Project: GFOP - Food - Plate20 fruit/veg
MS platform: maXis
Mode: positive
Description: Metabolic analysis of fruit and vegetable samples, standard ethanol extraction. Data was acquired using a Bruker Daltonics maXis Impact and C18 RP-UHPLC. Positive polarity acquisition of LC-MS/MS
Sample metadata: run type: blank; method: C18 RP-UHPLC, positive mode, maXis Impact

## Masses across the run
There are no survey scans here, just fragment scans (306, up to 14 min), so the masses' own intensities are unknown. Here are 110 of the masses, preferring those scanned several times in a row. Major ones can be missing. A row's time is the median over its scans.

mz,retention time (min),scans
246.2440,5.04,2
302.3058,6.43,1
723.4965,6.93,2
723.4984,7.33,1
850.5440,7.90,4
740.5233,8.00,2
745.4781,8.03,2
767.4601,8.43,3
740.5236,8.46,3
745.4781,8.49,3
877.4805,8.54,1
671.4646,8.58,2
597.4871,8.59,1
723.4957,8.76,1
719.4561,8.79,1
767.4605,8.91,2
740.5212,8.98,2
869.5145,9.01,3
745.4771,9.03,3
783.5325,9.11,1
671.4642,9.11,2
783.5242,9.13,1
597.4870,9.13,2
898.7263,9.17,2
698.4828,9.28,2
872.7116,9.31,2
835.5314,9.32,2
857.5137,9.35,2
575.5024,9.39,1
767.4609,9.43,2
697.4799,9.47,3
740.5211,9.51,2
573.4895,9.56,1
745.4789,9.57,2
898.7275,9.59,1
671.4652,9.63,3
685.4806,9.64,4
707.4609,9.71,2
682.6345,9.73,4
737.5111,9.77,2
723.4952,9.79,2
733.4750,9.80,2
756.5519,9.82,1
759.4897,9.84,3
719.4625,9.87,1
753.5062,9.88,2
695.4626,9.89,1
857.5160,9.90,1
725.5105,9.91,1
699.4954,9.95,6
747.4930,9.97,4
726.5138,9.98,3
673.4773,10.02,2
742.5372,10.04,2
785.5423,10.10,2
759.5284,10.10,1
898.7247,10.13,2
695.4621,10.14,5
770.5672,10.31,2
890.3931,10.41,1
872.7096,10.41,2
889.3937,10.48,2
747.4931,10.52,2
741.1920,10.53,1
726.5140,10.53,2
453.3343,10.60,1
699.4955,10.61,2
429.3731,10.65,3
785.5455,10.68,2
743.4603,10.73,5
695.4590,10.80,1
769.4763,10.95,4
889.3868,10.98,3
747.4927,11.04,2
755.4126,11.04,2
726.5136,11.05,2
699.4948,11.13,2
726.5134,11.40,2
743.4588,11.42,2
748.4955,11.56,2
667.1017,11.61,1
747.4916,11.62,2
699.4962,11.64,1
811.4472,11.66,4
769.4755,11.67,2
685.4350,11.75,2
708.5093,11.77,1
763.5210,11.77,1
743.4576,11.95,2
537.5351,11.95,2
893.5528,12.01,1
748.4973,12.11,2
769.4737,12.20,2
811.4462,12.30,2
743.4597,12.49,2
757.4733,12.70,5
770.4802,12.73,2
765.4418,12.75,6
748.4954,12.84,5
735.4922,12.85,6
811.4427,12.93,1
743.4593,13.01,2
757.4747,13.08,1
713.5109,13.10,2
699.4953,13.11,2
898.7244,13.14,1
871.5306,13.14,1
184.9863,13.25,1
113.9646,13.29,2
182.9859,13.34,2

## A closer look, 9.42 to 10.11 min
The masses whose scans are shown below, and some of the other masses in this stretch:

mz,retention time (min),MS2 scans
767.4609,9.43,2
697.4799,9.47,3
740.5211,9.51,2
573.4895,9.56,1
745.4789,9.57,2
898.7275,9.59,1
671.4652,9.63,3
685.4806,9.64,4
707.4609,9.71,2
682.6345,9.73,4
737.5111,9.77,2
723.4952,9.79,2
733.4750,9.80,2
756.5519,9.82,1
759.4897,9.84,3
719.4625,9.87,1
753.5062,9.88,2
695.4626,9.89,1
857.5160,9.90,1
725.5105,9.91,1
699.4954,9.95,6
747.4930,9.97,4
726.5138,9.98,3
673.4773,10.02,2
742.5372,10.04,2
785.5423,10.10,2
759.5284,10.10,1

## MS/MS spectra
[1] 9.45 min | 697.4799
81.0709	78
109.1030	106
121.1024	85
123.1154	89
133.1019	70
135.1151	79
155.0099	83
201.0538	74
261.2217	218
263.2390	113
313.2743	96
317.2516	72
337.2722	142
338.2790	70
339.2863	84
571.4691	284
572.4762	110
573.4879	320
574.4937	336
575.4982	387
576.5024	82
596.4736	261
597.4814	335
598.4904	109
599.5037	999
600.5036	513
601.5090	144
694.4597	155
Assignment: A weak lead: PA 36:4, C39H69O8P, [M+H]+.
Peak assignments: 81.0709 = C6H9+ | 133.1019 = C10H13+ | 155.0099 = C3H8O5P+ | 201.0538 = C12H9O3+ | 313.2743 = C19H37O3+ | 337.2722 = C21H37O3+ | 571.4691 = C37H63O4+ | 572.4762 = C37H64O4+• | 599.5037 = C39H67O4+

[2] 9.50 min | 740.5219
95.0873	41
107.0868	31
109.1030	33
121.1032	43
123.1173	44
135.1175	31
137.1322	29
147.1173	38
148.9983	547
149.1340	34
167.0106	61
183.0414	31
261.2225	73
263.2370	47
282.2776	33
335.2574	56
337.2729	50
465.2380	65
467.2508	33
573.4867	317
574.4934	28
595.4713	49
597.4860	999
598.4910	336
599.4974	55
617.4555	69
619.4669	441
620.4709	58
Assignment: Tentative composition C41H75NO8P+. Class: Glycerophospholipids.
Peak assignments: 123.1173 = C9H15+ | 167.0106 = C4H8O5P+ | 263.2370 = C18H31O+ | 335.2574 = C21H35O3+ | 337.2729 = C21H37O3+ | 617.4555 = C34H66O7P+ | 619.4669 = C34H68O7P+

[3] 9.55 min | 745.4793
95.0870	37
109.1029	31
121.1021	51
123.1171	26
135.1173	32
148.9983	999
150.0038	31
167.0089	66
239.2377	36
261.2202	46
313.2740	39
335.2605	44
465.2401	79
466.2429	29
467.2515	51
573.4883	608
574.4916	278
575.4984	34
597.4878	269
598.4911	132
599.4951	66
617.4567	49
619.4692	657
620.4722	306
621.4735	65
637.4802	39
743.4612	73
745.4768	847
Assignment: Ion C41H71NaO8P+, likely [M+Na]+ of C41H71O8P; structure open.
Peak assignments: 167.0089 = C2H9NaO5P+ | 467.2515 = C23H41NaO6P+ | 745.4768 = precursor

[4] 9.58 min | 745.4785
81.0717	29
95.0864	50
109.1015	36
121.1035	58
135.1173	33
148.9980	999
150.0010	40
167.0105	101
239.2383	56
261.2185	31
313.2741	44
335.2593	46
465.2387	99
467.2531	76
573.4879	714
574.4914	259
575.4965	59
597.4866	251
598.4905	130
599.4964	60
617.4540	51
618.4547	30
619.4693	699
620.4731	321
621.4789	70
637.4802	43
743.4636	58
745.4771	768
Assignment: Ion C41H71NaO8P+, likely [M+Na]+ of C41H71O8P; structure open.
Peak assignments: 95.0864 = C7H11+ | 239.2383 = C16H31O+ | 313.2741 = C19H37O3+ | 335.2593 = C21H35O3+ | 745.4771 = precursor

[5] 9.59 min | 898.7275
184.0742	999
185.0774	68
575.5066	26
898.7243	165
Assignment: Ion C52H101NO8P+, likely [M+H]+ of C52H100NO8P; structure open. Class: Glycerophospholipids.
Peak assignments: 184.0742 = C5H15NO4P+ | 898.7243 = precursor

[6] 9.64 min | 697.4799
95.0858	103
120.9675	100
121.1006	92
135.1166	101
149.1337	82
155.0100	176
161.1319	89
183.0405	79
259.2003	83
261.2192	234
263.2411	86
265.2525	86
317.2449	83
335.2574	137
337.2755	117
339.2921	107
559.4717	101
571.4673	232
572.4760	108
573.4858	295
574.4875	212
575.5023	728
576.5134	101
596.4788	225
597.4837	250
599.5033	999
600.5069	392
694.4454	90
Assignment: A weak lead: PA 36:4, C39H69O8P, [M+H]+.
Peak assignments: 95.0858 = C7H11+ | 120.9675 = C2H2O4P+ | 135.1166 = C10H15+ | 155.0100 = C3H8O5P+ | 161.1319 = C12H17+ | 183.0405 = C5H12O5P+ | 265.2525 = C18H33O+ | 335.2574 = C21H35O3+ | 337.2755 = C21H37O3+ | 559.4717 = C36H63O4+ | 572.4760 = C37H64O4+• | 575.5023 = C37H67O4+ | 576.5134 = C37H68O4+• | 596.4788 = C39H64O4+• | 597.4837 = C39H65O4+ | 599.5033 = C39H67O4+

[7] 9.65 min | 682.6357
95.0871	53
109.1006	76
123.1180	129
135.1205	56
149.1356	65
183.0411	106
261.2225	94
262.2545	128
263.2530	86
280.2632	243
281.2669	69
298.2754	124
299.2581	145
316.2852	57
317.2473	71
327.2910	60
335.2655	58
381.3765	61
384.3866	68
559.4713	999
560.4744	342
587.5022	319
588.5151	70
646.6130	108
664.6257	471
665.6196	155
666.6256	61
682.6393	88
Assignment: Tentative composition C42H84NO5+. Much of the strong signal is not assigned to this ion.

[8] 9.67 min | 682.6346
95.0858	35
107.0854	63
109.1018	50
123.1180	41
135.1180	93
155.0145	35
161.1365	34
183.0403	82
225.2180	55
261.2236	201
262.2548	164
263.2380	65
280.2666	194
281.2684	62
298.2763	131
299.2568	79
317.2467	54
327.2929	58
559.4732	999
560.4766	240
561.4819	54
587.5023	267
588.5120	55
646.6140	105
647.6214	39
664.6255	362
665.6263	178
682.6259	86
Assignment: Composition C42H84NO5+; not identified further. This scan alone may not settle the call. Much of the strong signal is not assigned to this ion.

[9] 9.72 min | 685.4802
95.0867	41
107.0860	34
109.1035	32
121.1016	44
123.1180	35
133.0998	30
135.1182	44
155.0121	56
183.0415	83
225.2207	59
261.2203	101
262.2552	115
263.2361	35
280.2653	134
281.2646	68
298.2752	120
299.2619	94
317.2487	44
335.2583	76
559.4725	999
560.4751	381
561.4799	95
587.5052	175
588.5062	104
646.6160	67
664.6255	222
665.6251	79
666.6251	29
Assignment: Ion C38H70O8P+, likely [M+H]+ of C38H69O8P; structure open. Class: Glycerophospholipids.
Candidates for C38H69O8P [M+H]+, with the chance of each: CCC=CCC=CCC=CCCCCCCCC(=O)OC(COC(=O)CCCCCCCCCCCCCC)COP(=O)(O)OCC, p=52% | none of these, p=48%
Peak assignments: 183.0415 = C5H12O5P+ | 225.2207 = C15H29O+ | 317.2487 = C21H33O2+ | 335.2583 = C21H35O3+ | 559.4725 = C36H63O4+ | 587.5052 = C38H67O4+

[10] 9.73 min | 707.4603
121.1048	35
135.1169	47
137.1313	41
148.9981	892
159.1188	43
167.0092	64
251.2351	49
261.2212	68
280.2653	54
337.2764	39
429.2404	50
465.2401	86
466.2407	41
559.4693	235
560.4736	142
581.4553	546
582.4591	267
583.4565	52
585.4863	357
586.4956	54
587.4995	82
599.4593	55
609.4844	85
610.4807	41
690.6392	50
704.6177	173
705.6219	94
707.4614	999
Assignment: Elutes with scan 9, and together they fit one molecule, C38H69O8P, as [M+H]+ there and [M+Na]+ here. So this ion is probably C38H69NaO8P+.
Candidates for C38H69O8P [M+Na]+, with the chance of each: CCC=CCC=CCC=CCCCCCCCC(=O)OC(COC(=O)CCCCCCCCCCCCCC)COP(=O)(O)OCC, p=48% | CCC=CCC=CCC=CCCCCCCCC(=O)OCC(COP(=O)(O)OCC)OC(=O)CCCCCCCCCCCCCC (in silico), p=3% | none of these, p=49%
Peak assignments: 135.1169 = C10H15+ | 137.1313 = C10H17+ | 465.2401 = C23H39NaO6P+ | 585.4863 = C36H66NaO4+ | 587.4995 = C36H68NaO4+ | 599.4593 = C36H65NaO3P+ | 609.4844 = C38H66NaO4+ | 707.4614 = precursor

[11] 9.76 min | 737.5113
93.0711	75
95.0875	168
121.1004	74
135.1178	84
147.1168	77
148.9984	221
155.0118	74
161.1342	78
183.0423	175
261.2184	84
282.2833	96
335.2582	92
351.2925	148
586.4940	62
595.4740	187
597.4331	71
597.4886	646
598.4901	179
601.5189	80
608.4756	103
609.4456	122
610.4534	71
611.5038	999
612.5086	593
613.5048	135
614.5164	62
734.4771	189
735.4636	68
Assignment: Ion C42H74O8P+, likely [M+H]+ of C42H73O8P; structure open. Class: Glycerophospholipids.
Peak assignments: 135.1178 = C10H15+ | 147.1168 = C11H15+ | 183.0423 = C5H12O5P+ | 335.2582 = C21H35O3+ | 595.4740 = C39H63O4+ | 601.5189 = C39H69O4+ | 612.5086 = C40H68O4+•

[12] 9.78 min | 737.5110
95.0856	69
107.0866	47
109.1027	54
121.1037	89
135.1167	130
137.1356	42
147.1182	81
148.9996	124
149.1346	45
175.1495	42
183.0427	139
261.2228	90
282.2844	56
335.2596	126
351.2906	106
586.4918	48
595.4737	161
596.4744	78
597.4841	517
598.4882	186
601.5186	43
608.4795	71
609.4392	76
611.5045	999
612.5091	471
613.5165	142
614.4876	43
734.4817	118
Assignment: Ion C42H74O8P+, likely [M+H]+ of C42H73O8P; structure open. Class: Glycerophospholipids.
Peak assignments: 95.0856 = C7H11+ | 107.0866 = C8H11+ | 135.1167 = C10H15+ | 335.2596 = C21H35O3+ | 351.2906 = C22H39O3+ | 601.5186 = C39H69O4+ | 613.5165 = C40H69O4+

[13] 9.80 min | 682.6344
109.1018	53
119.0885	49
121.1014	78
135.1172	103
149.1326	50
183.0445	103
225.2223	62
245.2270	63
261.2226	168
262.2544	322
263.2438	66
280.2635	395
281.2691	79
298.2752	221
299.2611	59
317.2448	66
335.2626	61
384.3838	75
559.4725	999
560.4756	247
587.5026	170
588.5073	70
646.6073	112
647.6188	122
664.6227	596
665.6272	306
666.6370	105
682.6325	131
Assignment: Composition C42H84NO5+; not identified further. Class: Sphingolipids.
Peak assignments: 109.1018 = C8H13+ | 135.1172 = C10H15+ | 149.1326 = C11H17+ | 225.2223 = C15H29O+ | 245.2270 = C18H29+ | 262.2544 = C18H32N+ | 280.2635 = C18H34NO+ | 298.2752 = C18H36NO2+ | 384.3838 = C24H50NO2+ | 664.6227 = C42H82NO4+ | 682.6325 = precursor

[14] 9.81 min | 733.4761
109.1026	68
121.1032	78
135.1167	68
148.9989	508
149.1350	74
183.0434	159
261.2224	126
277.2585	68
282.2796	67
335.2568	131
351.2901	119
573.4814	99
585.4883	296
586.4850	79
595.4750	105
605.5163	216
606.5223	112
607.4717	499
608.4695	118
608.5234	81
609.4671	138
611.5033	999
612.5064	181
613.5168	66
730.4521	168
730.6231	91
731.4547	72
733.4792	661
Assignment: Small ions: 135.1167 C10H15+.

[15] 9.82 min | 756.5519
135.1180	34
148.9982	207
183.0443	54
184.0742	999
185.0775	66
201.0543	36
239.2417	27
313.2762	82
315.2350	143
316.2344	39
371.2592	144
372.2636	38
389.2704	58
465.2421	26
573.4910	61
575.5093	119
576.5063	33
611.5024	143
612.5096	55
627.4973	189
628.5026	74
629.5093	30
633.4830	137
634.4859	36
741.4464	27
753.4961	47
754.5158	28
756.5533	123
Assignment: Level 3: PC 34:3 | C42H78NO8P | [M+H]+.
Peak assignments: 183.0443 = C12H7O2+ | 184.0742 = C5H15NO4P+ | 371.2592 = C24H35O3+ | 389.2704 = C24H37O4+ | 612.5096 = C36H71NO4P+ | 633.4830 = C35H70O7P+ | 756.5533 = precursor

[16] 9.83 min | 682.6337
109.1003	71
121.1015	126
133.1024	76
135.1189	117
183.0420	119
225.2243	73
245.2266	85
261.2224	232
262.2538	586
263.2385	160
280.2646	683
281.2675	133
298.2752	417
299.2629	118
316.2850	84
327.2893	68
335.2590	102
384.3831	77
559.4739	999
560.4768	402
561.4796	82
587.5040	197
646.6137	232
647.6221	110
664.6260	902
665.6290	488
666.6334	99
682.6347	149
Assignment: Composition C42H84NO5+; not identified further. Class: Sphingolipids.
Peak assignments: 109.1003 = C8H13+ | 245.2266 = C18H29+ | 262.2538 = C18H32N+ | 263.2385 = C18H31O+ | 280.2646 = C18H34NO+ | 298.2752 = C18H36NO2+ | 316.2850 = C18H38NO3+ | 327.2893 = C20H39O3+ | 335.2590 = C21H35O3+ | 384.3831 = C24H50NO2+ | 646.6137 = C42H80NO3+ | 664.6260 = C42H82NO4+ | 682.6347 = precursor

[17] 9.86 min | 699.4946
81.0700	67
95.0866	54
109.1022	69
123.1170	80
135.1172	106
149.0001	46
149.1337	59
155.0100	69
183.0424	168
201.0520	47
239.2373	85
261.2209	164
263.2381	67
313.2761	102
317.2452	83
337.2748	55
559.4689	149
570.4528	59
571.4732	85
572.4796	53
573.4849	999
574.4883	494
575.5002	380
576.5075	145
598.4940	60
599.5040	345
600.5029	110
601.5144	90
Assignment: Tentatively CCC=CCC=CCC=CCCCCCCCC(=O)OC(COC(=O)CCCCCCCCCCCCCCC)COP(=O)(O)OCC or a related isomer (C39H71O8P, [M+H]+). Class: Glycerophospholipids.
Peak assignments: 81.0700 = C6H9+ | 95.0866 = C7H11+ | 109.1022 = C8H13+ | 123.1170 = C9H15+ | 135.1172 = C10H15+ | 155.0100 = C3H8O5P+ | 183.0424 = C5H12O5P+ | 201.0520 = C5H14O6P+ | 239.2373 = C16H31O+ | 263.2381 = C18H31O+ | 317.2452 = C21H33O2+ | 337.2748 = C21H37O3+ | 559.4689 = C36H63O4+ | 571.4732 = C37H63O4+ | 575.5002 = C37H67O4+ | 576.5075 = C37H68O4+• | 599.5040 = C39H67O4+ | 601.5144 = C39H69O4+

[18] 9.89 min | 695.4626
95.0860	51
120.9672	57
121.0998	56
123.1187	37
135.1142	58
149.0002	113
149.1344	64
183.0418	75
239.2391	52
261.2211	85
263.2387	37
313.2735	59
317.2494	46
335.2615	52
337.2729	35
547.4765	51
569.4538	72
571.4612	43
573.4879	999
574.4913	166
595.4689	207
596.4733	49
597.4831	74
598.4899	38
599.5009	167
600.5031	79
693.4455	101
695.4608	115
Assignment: Tentative composition C37H69NaO8P+.
Candidates for C37H69O8P [M+Na]+, with the chance of each: CCCCCCC=CCCCCCCCC(=O)OCC(COP(=O)(O)OCC)OC(=O)CCCCCCCC=CCCCCCC, p=11% | none of these, p=89%
Peak assignments: 95.0860 = C7H11+ | 313.2735 = C19H37O3+ | 317.2494 = C21H33O2+ | 597.4831 = C37H66NaO4+ | 599.5009 = C37H68NaO4+ | 695.4608 = precursor

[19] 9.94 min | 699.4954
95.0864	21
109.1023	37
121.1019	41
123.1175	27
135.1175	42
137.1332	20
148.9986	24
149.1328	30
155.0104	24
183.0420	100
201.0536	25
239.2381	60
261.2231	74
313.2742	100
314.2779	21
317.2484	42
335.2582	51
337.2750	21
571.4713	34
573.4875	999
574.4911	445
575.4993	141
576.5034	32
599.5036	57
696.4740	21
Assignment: Tentatively CCC=CCC=CCC=CCCCCCCCC(=O)OC(COC(=O)CCCCCCCCCCCCCCC)COP(=O)(O)OCC or a related isomer (C39H71O8P, [M+H]+). Class: Glycerophospholipids.
Peak assignments: 135.1175 = C10H15+ | 183.0420 = C5H12O5P+ | 239.2381 = C16H31O+ | 313.2742 = C19H37O3+ | 317.2484 = C21H33O2+ | 335.2582 = C21H35O3+ | 575.4993 = C37H67O4+ | 599.5036 = C39H67O4+

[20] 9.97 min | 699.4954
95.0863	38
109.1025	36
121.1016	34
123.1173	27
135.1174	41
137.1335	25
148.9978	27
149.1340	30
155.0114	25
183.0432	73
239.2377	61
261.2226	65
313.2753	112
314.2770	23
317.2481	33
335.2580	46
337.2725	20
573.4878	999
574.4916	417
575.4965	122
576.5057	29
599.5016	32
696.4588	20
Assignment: Tentatively CCC=CCC=CCC=CCCCCCCCC(=O)OC(COC(=O)CCCCCCCCCCCCCCC)COP(=O)(O)OCC or a related isomer (C39H71O8P, [M+H]+). Class: Glycerophospholipids.
Peak assignments: 135.1174 = C10H15+ | 183.0432 = C12H7O2+ | 239.2377 = C16H31O+ | 313.2753 = C19H37O3+ | 335.2580 = C21H35O3+

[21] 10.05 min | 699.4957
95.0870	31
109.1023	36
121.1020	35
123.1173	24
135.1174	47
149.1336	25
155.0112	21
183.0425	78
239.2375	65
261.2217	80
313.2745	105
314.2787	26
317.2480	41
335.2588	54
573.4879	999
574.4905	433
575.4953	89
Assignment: Tentatively CCC=CCC=CCC=CCCCCCCCC(=O)OC(COC(=O)CCCCCCCCCCCCCCC)COP(=O)(O)OCC or a related isomer (C39H71O8P, [M+H]+). Class: Glycerophospholipids.
Peak assignments: 135.1174 = C10H15+ | 183.0425 = C5H12O5P+ | 239.2375 = C16H31O+ | 313.2745 = C19H37O3+ | 317.2480 = C21H33O2+ | 335.2588 = C21H35O3+

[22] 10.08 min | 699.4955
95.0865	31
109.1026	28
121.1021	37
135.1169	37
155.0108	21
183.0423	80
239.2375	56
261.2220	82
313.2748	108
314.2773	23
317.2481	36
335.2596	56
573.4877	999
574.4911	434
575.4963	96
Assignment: Tentatively CCC=CCC=CCC=CCCCCCCCC(=O)OC(COC(=O)CCCCCCCCCCCCCCC)COP(=O)(O)OCC or a related isomer (C39H71O8P, [M+H]+). Class: Glycerophospholipids.
Peak assignments: 183.0423 = C5H12O5P+ | 239.2375 = C16H31O+ | 313.2748 = C19H37O3+ | 335.2596 = C21H35O3+

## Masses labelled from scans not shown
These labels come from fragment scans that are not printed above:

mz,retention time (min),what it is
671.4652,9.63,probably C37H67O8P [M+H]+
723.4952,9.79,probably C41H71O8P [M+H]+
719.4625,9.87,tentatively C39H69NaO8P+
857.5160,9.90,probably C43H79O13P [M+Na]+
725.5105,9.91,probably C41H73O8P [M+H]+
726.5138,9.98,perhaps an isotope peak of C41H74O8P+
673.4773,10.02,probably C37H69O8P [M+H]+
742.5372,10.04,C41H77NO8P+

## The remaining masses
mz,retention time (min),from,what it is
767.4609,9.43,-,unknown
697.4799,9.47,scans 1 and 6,"tentatively PA 36:4, C39H69O8P [M+H]+"
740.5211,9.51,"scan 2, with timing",probably [M+NH4]+ of the molecule that gives 745.4789 (C41H71O8P)
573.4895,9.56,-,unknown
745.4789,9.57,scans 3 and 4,probably C41H71O8P [M+Na]+
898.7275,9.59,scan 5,probably C52H100NO8P [M+H]+
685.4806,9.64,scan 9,probably C38H69O8P [M+H]+
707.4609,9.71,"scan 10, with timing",probably [M+Na]+ of the molecule that gives 685.4806 (C38H69O8P)
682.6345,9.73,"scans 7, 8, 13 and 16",tentatively C42H84NO5+ (the spectrum may be mixed)
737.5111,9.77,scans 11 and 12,probably C42H73O8P [M+H]+
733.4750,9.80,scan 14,unknown
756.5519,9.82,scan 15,"PC 34:3, C42H78NO8P [M+H]+"
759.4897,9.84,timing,probably [M+Na]+ of the molecule that gives 737.5111 (C42H73O8P)
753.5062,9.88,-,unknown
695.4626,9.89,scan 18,tentatively C37H69NaO8P+
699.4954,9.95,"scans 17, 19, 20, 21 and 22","tentatively CCC=CCC=CCC=CCCCCCCCC(=O)OC(COC(=O)CCCCCCCCCCCCCCC)COP(=O)(O)OCC or an isomer, C39H71O8P [M+H]+"
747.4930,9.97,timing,probably [M+Na]+ of the molecule that gives 725.5105 (C41H73O8P)
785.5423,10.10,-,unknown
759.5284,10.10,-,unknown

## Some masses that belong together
- At 9.57 min, 2 masses probably come from one molecule, C41H71O8P: 745.4789 [M+Na]+ and 740.5211 [M+NH4]+.
- At 9.64 min, 2 masses probably come from one molecule, C38H69O8P: 685.4806 [M+H]+ and 707.4609 [M+Na]+.
- At 9.77 min, 2 masses probably come from one molecule, C42H73O8P: 737.5111 [M+H]+ and 759.4897 [M+Na]+.
- At 9.91 min, 2 masses probably come from one molecule, C41H73O8P: 725.5105 [M+H]+ and 747.4930 [M+Na]+.